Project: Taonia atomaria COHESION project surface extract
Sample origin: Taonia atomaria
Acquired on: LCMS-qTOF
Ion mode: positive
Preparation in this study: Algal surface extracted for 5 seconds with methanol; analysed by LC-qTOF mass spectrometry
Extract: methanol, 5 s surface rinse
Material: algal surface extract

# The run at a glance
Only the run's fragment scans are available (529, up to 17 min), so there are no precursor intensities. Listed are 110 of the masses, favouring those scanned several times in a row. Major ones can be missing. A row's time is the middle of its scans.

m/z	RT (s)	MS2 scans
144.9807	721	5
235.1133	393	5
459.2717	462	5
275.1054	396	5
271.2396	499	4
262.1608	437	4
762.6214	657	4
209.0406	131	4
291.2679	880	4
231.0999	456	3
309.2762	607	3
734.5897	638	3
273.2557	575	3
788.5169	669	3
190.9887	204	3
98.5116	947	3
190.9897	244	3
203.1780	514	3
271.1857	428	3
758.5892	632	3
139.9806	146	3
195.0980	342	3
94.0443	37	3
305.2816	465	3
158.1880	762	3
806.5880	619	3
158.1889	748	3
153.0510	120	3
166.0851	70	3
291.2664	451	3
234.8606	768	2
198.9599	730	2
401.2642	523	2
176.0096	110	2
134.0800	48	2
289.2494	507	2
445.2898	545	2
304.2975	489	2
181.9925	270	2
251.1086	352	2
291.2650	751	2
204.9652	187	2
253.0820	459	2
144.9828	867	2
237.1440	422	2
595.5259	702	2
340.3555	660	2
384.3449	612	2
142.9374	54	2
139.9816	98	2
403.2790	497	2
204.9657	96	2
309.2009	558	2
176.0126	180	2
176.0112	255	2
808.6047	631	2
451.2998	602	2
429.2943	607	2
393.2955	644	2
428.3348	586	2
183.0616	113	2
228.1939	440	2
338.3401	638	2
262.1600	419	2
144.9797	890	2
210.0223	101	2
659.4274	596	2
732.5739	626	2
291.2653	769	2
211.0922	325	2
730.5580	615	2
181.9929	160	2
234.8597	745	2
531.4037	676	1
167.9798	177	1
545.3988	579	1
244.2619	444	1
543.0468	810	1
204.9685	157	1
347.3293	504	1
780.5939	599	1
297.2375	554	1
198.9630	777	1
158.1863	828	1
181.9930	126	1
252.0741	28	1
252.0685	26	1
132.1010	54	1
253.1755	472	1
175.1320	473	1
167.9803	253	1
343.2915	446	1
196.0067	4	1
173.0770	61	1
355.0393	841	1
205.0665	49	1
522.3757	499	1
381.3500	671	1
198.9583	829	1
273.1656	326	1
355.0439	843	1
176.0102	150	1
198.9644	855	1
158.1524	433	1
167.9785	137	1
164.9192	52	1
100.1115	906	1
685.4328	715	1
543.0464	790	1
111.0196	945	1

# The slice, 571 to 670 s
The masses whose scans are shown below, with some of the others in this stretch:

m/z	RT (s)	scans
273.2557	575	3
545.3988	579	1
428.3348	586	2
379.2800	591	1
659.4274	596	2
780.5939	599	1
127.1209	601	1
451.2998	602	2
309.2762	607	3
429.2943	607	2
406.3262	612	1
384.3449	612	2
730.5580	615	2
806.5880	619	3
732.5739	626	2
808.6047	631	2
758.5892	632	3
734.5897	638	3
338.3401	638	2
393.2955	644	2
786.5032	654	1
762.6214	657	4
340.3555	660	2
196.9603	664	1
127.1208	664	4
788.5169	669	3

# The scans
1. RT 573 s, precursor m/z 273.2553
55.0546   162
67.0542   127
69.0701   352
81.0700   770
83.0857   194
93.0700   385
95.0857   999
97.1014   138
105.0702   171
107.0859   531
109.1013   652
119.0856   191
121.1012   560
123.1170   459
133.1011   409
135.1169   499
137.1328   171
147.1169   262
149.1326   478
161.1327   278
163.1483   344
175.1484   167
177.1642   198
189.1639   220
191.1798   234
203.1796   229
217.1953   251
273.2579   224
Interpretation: Ion formula C20H33+; adduct and structure open. Confidence 1.00.
Fragment ions: 273.2579: C20H33+ (precursor) | 217.1953: C16H25+ | 203.1796: C15H23+ | 191.1798: C14H23+ | 189.1639: C14H21+ | 177.1642: C13H21+ | 175.1484: C13H19+ | 163.1483: C12H19+ | 161.1327: C12H17+ | 149.1326: C11H17+ | 147.1169: C11H15+ | 137.1328: C10H17+ | 135.1169: C10H15+ | 133.1011: C10H13+ | 123.1170: C9H15+ | 121.1012: C9H13+ | 119.0856: C9H11+ | 109.1013: C8H13+ | 107.0859: C8H11+ | 105.0702: C8H9+ | 97.1014: C7H13+ | 95.0857: C7H11+ | 93.0700: C7H9+ | 83.0857: C6H11+ | 81.0700: C6H9+ | 69.0701: C5H9+ | 67.0542: C5H7+ | 55.0546: C4H7+

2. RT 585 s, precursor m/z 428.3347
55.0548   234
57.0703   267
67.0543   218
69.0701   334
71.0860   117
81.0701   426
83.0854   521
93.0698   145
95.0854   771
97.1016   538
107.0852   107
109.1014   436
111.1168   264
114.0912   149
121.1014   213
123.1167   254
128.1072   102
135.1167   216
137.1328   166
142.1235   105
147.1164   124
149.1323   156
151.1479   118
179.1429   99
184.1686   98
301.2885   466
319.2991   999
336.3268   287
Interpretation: Ion formula C24H46NO5+; adduct and structure open. Confidence 0.98.
Fragment ions: 336.3268: C22H42NO+ | 319.2991: C22H39O+ | 301.2885: C22H37+ | 184.1686: C11H22NO+ | 179.1429: C12H19O+ | 151.1479: C11H19+ | 149.1323: C11H17+ | 147.1164: C11H15+ | 137.1328: C10H17+ | 135.1167: C10H15+ | 123.1167: C9H15+ | 121.1014: C9H13+ | 111.1168: C8H15+ | 109.1014: C8H13+ | 107.0852: C8H11+ | 97.1016: C7H13+ | 95.0854: C7H11+ | 93.0698: C7H9+ | 83.0854: C6H11+ | 81.0701: C6H9+ | 71.0860: C5H11+ | 69.0701: C5H9+ | 67.0543: C5H7+ | 57.0703: C4H9+ | 55.0548: C4H7+

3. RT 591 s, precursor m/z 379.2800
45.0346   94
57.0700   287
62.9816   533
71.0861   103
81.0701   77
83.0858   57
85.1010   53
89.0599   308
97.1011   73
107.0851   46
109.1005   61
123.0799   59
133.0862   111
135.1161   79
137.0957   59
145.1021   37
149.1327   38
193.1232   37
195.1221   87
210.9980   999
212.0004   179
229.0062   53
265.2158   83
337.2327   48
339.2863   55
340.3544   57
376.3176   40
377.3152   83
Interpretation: Tentative composition C21H40NaO4+. Another ion of the same compound would help confirm this. Some main peaks are unassigned, so the spectrum may be mixed.

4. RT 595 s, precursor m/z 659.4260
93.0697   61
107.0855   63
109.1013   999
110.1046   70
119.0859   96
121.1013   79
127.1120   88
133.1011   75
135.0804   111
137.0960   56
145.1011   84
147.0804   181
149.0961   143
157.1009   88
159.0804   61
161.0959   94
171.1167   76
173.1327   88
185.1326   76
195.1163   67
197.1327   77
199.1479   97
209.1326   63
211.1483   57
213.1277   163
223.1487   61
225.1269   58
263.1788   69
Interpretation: Neutral formula C42H58O6 ([M+H]+); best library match Fucoxanthin, SMILES CC(=O)OC1CC(C)(C)C(=C=CC(C)=CC=CC(C)=CC=CC=C(C)C=CC=C(C)C(=O)CC23OC2(C)CC(O)CC3(C)C)C(C)(O)C1.
Fragment ions: 263.1788: C20H23+ | 225.1269: C16H17O+ | 223.1487: C17H19+ | 213.1277: C15H17O+ | 211.1483: C16H19+ | 209.1326: C16H17+ | 199.1479: C15H19+ | 197.1327: C15H17+ | 195.1163: C15H15+ | 185.1326: C14H17+ | 173.1327: C13H17+ | 171.1167: C13H15+ | 161.0959: C11H13O+ | 159.0804: C11H11O+ | 157.1009: C12H13+ | 149.0961: C10H13O+ | 147.0804: C10H11O+ | 145.1011: C11H13+ | 137.0960: C9H13O+ | 135.0804: C9H11O+ | 133.1011: C10H13+ | 127.1120: C8H15O+ | 121.1013: C9H13+ | 119.0859: C9H11+ | 109.1013: C8H13+ | 107.0855: C8H11+ | 93.0697: C7H9+

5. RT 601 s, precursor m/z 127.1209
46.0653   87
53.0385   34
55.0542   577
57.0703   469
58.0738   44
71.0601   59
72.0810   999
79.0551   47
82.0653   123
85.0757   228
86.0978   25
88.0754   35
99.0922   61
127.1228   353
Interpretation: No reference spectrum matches. No formula scored well. Mass differences fit C3H6 to 85.0757. Fragments with one fitting formula: 85.0757 C4H9N2+, 71.0601 C3H7N2+, 46.0653 C2H8N+.

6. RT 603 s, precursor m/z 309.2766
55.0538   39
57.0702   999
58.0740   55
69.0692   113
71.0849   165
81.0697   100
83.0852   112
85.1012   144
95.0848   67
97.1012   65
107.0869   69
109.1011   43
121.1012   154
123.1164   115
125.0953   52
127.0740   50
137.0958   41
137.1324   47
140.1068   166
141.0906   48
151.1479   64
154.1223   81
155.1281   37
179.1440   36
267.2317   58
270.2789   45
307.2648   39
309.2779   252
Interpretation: C20H37O2+; most likely C20H36O2 as [M+H]+. No structure assigned. Confidence 0.79.
Fragment ions: 309.2779: C20H37O2+ (precursor) | 267.2317: C17H31O2+ | 151.1479: C11H19+ | 141.0906: C8H13O2+ | 137.1324: C10H17+ | 137.0958: C9H13O+ | 125.0953: C8H13O+ | 123.1164: C9H15+ | 121.1012: C9H13+ | 109.1011: C8H13+ | 97.1012: C7H13+ | 95.0848: C7H11+ | 85.1012: C6H13+ | 83.0852: C6H11+ | 81.0697: C6H9+ | 71.0849: C5H11+ | 69.0692: C5H9+ | 57.0702: C4H9+

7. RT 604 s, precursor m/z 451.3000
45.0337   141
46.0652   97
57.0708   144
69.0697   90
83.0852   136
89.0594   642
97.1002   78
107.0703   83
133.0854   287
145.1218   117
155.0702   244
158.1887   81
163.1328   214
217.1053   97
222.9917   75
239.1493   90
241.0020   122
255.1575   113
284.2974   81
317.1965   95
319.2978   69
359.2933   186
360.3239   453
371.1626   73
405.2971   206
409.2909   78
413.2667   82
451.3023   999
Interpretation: C24H44NaO6+; most likely C24H44O6 as [M+Na]+. No structure assigned. A better scan would help confirm this. Confidence 0.82.
Fragment ions: 451.3023: C24H44NaO6+ (precursor) | 409.2909: C22H42NaO5+ | 405.2971: C23H42NaO4+ | 317.1965: C16H29O6+ | 255.1575: C12H24NaO4+ | 239.1493: C10H23O6+ | 217.1053: C8H18NaO5+ | 163.1328: C8H19O3+ | 155.0702: C8H11O3+ | 145.1218: C8H17O2+ | 107.0703: C4H11O3+ | 97.1002: C7H13+ | 83.0852: C6H11+ | 69.0697: C5H9+ | 57.0708: C4H9+ | 45.0337: C2H5O+

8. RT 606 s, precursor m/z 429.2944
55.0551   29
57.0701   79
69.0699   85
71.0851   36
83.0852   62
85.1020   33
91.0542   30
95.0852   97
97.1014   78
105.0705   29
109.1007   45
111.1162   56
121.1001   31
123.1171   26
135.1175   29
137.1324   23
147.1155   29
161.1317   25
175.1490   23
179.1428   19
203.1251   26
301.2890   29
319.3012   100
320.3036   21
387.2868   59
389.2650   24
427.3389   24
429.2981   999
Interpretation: C25H42NaO4+; most likely C25H42O4 as [M+Na]+. No structure assigned. Another ion of the same compound would help confirm this. Confidence 0.76.
Fragment ions: 429.2981: C25H42NaO4+ (precursor) | 389.2650: C22H38NaO4+ | 387.2868: C23H40NaO3+ | 319.3012: C22H39O+ | 301.2890: C22H37+ | 179.1428: C12H19O+ | 175.1490: C13H19+ | 161.1317: C12H17+ | 137.1324: C10H17+ | 135.1175: C10H15+ | 123.1171: C9H15+ | 111.1162: C8H15+ | 109.1007: C8H13+ | 105.0705: C8H9+ | 97.1014: C7H13+ | 95.0852: C7H11+ | 91.0542: C7H7+ | 85.1020: C6H13+ | 83.0852: C6H11+ | 71.0851: C5H11+ | 69.0699: C5H9+ | 57.0701: C4H9+ | 55.0551: C4H7+

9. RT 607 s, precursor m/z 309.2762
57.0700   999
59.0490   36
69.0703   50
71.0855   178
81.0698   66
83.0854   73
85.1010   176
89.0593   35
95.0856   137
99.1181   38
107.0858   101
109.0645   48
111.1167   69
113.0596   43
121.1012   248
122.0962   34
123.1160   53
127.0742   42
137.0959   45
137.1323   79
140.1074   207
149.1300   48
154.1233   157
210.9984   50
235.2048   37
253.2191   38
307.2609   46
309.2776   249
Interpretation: C20H37O2+; most likely C20H36O2 as [M+H]+. No structure assigned. Confidence 0.78.
Fragment ions: 309.2776: C20H37O2+ (precursor) | 137.1323: C10H17+ | 137.0959: C9H13O+ | 123.1160: C9H15+ | 121.1012: C9H13+ | 113.0596: C6H9O2+ | 111.1167: C8H15+ | 109.0645: C7H9O+ | 107.0858: C8H11+ | 95.0856: C7H11+ | 85.1010: C6H13+ | 83.0854: C6H11+ | 81.0698: C6H9+ | 71.0855: C5H11+ | 69.0703: C5H9+ | 57.0700: C4H9+

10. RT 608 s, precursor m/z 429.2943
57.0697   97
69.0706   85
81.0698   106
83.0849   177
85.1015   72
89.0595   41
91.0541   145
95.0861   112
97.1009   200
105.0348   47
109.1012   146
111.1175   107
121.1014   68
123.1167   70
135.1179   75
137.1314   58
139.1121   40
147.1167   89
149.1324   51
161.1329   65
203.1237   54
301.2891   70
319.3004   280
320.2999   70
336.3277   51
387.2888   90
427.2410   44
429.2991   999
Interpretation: Tentative composition C25H42NaO4+. Another ion of the same compound would help confirm this. Confidence 0.67.
Fragment ions: 429.2991: C25H42NaO4+ (precursor) | 319.3004: C22H39O+ | 301.2891: C22H37+ | 161.1329: C12H17+ | 149.1324: C11H17+ | 147.1167: C11H15+ | 139.1121: C9H15O+ | 123.1167: C9H15+ | 121.1014: C9H13+ | 111.1175: C8H15+ | 109.1012: C8H13+ | 97.1009: C7H13+ | 95.0861: C7H11+ | 91.0541: C7H7+ | 85.1015: C6H13+ | 83.0849: C6H11+ | 81.0698: C6H9+ | 69.0706: C5H9+ | 57.0697: C4H9+

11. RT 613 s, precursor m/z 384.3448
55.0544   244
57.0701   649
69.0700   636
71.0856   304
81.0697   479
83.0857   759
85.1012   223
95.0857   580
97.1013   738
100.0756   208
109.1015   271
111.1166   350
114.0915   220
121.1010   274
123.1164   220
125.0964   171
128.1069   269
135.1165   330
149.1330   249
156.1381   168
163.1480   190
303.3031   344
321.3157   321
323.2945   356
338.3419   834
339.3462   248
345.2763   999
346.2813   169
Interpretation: C23H46NO3+; most likely C23H45NO3 as [M+H]+. No structure assigned. Confidence 0.92.
Fragment ions: 338.3419: C22H44NO+ | 323.2945: C21H39O2+ | 321.3157: C22H41O+ | 303.3031: C22H39+ | 163.1480: C12H19+ | 156.1381: C9H18NO+ | 149.1330: C11H17+ | 135.1165: C10H15+ | 128.1069: C7H14NO+ | 125.0964: C8H13O+ | 123.1164: C9H15+ | 121.1010: C9H13+ | 114.0915: C6H12NO+ | 111.1166: C8H15+ | 109.1015: C8H13+ | 100.0756: C5H10NO+ | 97.1013: C7H13+ | 95.0857: C7H11+ | 85.1012: C6H13+ | 83.0857: C6H11+ | 81.0697: C6H9+ | 71.0856: C5H11+ | 69.0700: C5H9+ | 57.0701: C4H9+ | 55.0544: C4H7+
Ranked candidates for C23H45NO3 [M+H]+: 23-amino-23-oxotricosanoic acid, NC(=O)CCCCCCCCCCCCCCCCCCCCCC(=O)O, p=0.14 | something else, p=0.86

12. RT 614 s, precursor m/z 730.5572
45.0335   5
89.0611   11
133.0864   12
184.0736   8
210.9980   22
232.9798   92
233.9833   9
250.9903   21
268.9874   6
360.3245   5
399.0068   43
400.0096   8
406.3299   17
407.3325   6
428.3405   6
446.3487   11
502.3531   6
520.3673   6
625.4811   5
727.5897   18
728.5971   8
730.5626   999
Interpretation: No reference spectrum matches. No formula scored well. Fragments with one fitting formula: 133.0864 C6H13O3+, 45.0335 C2H5O+.

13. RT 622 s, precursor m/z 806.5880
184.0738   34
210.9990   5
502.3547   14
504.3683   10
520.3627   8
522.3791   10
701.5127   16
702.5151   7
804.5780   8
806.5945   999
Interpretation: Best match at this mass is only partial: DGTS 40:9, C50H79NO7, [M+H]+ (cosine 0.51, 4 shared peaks). No formula scored well.

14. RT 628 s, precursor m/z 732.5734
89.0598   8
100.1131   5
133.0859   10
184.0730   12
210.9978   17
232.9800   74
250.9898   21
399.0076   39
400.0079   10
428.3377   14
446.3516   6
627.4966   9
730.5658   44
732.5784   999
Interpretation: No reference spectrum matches. No formula scored well. Fragments with one fitting formula: 100.1131 C6H14N+, 89.0598 C4H9O2+.

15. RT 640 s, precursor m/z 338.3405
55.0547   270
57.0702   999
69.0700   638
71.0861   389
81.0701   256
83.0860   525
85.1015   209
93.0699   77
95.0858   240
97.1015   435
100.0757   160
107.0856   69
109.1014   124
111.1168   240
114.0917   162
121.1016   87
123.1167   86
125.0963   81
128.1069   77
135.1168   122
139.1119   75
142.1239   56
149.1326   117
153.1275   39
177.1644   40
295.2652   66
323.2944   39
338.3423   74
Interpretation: Probably FA 22:1 amide, C22H43NO, as [M+H]+. A better scan would help confirm this. Confidence 0.84.
Fragment ions: 338.3423: C22H44NO+ (precursor) | 177.1644: C13H21+ | 149.1326: C11H17+ | 139.1119: C9H15O+ | 135.1168: C10H15+ | 128.1069: C7H14NO+ | 125.0963: C8H13O+ | 123.1167: C9H15+ | 121.1016: C9H13+ | 114.0917: C6H12NO+ | 111.1168: C8H15+ | 109.1014: C8H13+ | 107.0856: C8H11+ | 100.0757: C5H10NO+ | 97.1015: C7H13+ | 95.0858: C7H11+ | 93.0699: C7H9+ | 85.1015: C6H13+ | 83.0860: C6H11+ | 81.0701: C6H9+ | 71.0861: C5H11+ | 69.0700: C5H9+ | 57.0702: C4H9+ | 55.0547: C4H7+

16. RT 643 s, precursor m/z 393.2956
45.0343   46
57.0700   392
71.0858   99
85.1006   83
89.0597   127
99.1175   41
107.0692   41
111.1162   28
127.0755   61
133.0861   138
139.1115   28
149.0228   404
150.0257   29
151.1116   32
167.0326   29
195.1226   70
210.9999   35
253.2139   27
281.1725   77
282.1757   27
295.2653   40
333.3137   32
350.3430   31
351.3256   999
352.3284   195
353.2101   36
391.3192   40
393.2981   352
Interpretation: Tentative composition C22H42NaO4+.

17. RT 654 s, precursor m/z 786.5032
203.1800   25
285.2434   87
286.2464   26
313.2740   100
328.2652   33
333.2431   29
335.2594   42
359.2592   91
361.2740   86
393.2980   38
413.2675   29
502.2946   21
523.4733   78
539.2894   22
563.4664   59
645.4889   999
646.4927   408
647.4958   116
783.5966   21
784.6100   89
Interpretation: Fragments are those of a phosphatidylethanolamine. Mass fits PE 40:9, C45H72NO8P, as [M+H]+.
Fragment ions: 645.4889: C43H65O4+ | 563.4664: C35H63O5+ | 523.4733: C33H63O4+ | 361.2740: C23H37O3+ | 359.2592: C23H35O3+ | 335.2594: C21H35O3+ | 313.2740: C19H37O3+ | 285.2434: C17H33O3+

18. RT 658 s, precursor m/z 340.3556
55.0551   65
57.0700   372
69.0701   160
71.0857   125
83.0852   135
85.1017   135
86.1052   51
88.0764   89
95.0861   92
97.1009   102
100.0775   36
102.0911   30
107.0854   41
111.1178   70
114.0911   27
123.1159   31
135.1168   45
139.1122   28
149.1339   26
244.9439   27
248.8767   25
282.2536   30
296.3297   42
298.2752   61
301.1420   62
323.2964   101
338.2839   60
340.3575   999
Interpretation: Tentative composition C22H46NO+. The call may need more than this one scan. Confidence 0.73.
Fragment ions: 340.3575: C22H46NO+ (precursor) | 296.3297: C20H42N+ | 139.1122: C9H15O+ | 135.1168: C10H15+ | 123.1159: C9H15+ | 114.0911: C6H12NO+ | 111.1178: C8H15+ | 107.0854: C8H11+ | 102.0911: C5H12NO+ | 97.1009: C7H13+ | 95.0861: C7H11+ | 88.0764: C4H10NO+ | 85.1017: C6H13+ | 83.0852: C6H11+ | 71.0857: C5H11+ | 69.0701: C5H9+ | 57.0700: C4H9+ | 55.0551: C4H7+
Ranked candidates for C22H45NO [M+H]+: Docosanamide, CCCCCCCCCCCCCCCCCCCCCC(N)=O, p=0.23 | 4-octadecylmorpholine, CCCCCCCCCCCCCCCCCCN1CCOCC1, p=0.04 | something else, p=0.73

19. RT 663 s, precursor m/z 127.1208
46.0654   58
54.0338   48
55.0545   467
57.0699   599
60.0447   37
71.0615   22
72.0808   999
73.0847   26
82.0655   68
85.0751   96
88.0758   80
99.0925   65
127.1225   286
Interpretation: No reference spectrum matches. No formula scored well. Fragments with one fitting formula: 85.0751 C4H9N2+, 46.0654 C2H8N+.

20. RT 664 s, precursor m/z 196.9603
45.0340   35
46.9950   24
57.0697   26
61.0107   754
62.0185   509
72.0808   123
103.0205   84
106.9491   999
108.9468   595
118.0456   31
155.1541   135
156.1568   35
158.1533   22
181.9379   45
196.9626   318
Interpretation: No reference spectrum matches. No formula scored well.

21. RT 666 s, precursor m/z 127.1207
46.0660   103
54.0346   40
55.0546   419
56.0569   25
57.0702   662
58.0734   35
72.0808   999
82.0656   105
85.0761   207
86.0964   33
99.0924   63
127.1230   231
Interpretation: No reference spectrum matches. No formula scored well. Fragments with one fitting formula: 46.0660 C2H8N+.

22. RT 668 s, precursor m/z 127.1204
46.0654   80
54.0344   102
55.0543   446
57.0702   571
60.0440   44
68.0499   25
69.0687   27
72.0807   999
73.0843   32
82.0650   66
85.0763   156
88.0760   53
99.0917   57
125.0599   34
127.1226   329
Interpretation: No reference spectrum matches. No formula scored well. Fragments with one fitting formula: 46.0654 C2H8N+.

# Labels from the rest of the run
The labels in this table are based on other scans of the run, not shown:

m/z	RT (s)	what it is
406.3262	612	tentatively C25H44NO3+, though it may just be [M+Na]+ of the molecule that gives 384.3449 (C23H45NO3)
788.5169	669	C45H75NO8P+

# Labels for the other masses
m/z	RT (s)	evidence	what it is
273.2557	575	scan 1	C20H33+
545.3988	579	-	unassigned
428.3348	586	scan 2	C24H46NO5+
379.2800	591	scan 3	tentatively C21H40NaO4+ (the spectrum may be mixed)
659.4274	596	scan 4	putatively Fucoxanthin, C42H58O6 [M+H]+
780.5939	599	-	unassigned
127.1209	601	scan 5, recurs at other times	unassigned (perhaps background, or a peak's tail)
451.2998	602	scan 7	probably C24H44O6 [M+Na]+
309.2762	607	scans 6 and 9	probably C20H36O2 [M+H]+
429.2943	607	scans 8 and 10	probably C25H42O4 [M+Na]+
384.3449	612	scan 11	probably C23H45NO3 [M+H]+
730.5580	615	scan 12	unassigned
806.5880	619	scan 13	unassigned
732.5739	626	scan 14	unassigned
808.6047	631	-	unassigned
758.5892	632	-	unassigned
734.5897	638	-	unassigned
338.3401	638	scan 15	likely FA 22:1 amide, C22H43NO [M+H]+, usually a lab contaminant
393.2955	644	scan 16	tentatively C22H42NaO4+
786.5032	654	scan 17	PE 40:9, C45H72NO8P [M+H]+
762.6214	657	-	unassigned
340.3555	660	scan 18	tentatively C22H46NO+
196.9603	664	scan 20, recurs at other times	unassigned (perhaps background, or a peak's tail)
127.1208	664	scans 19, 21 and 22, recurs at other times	unassigned (perhaps background, or a peak's tail)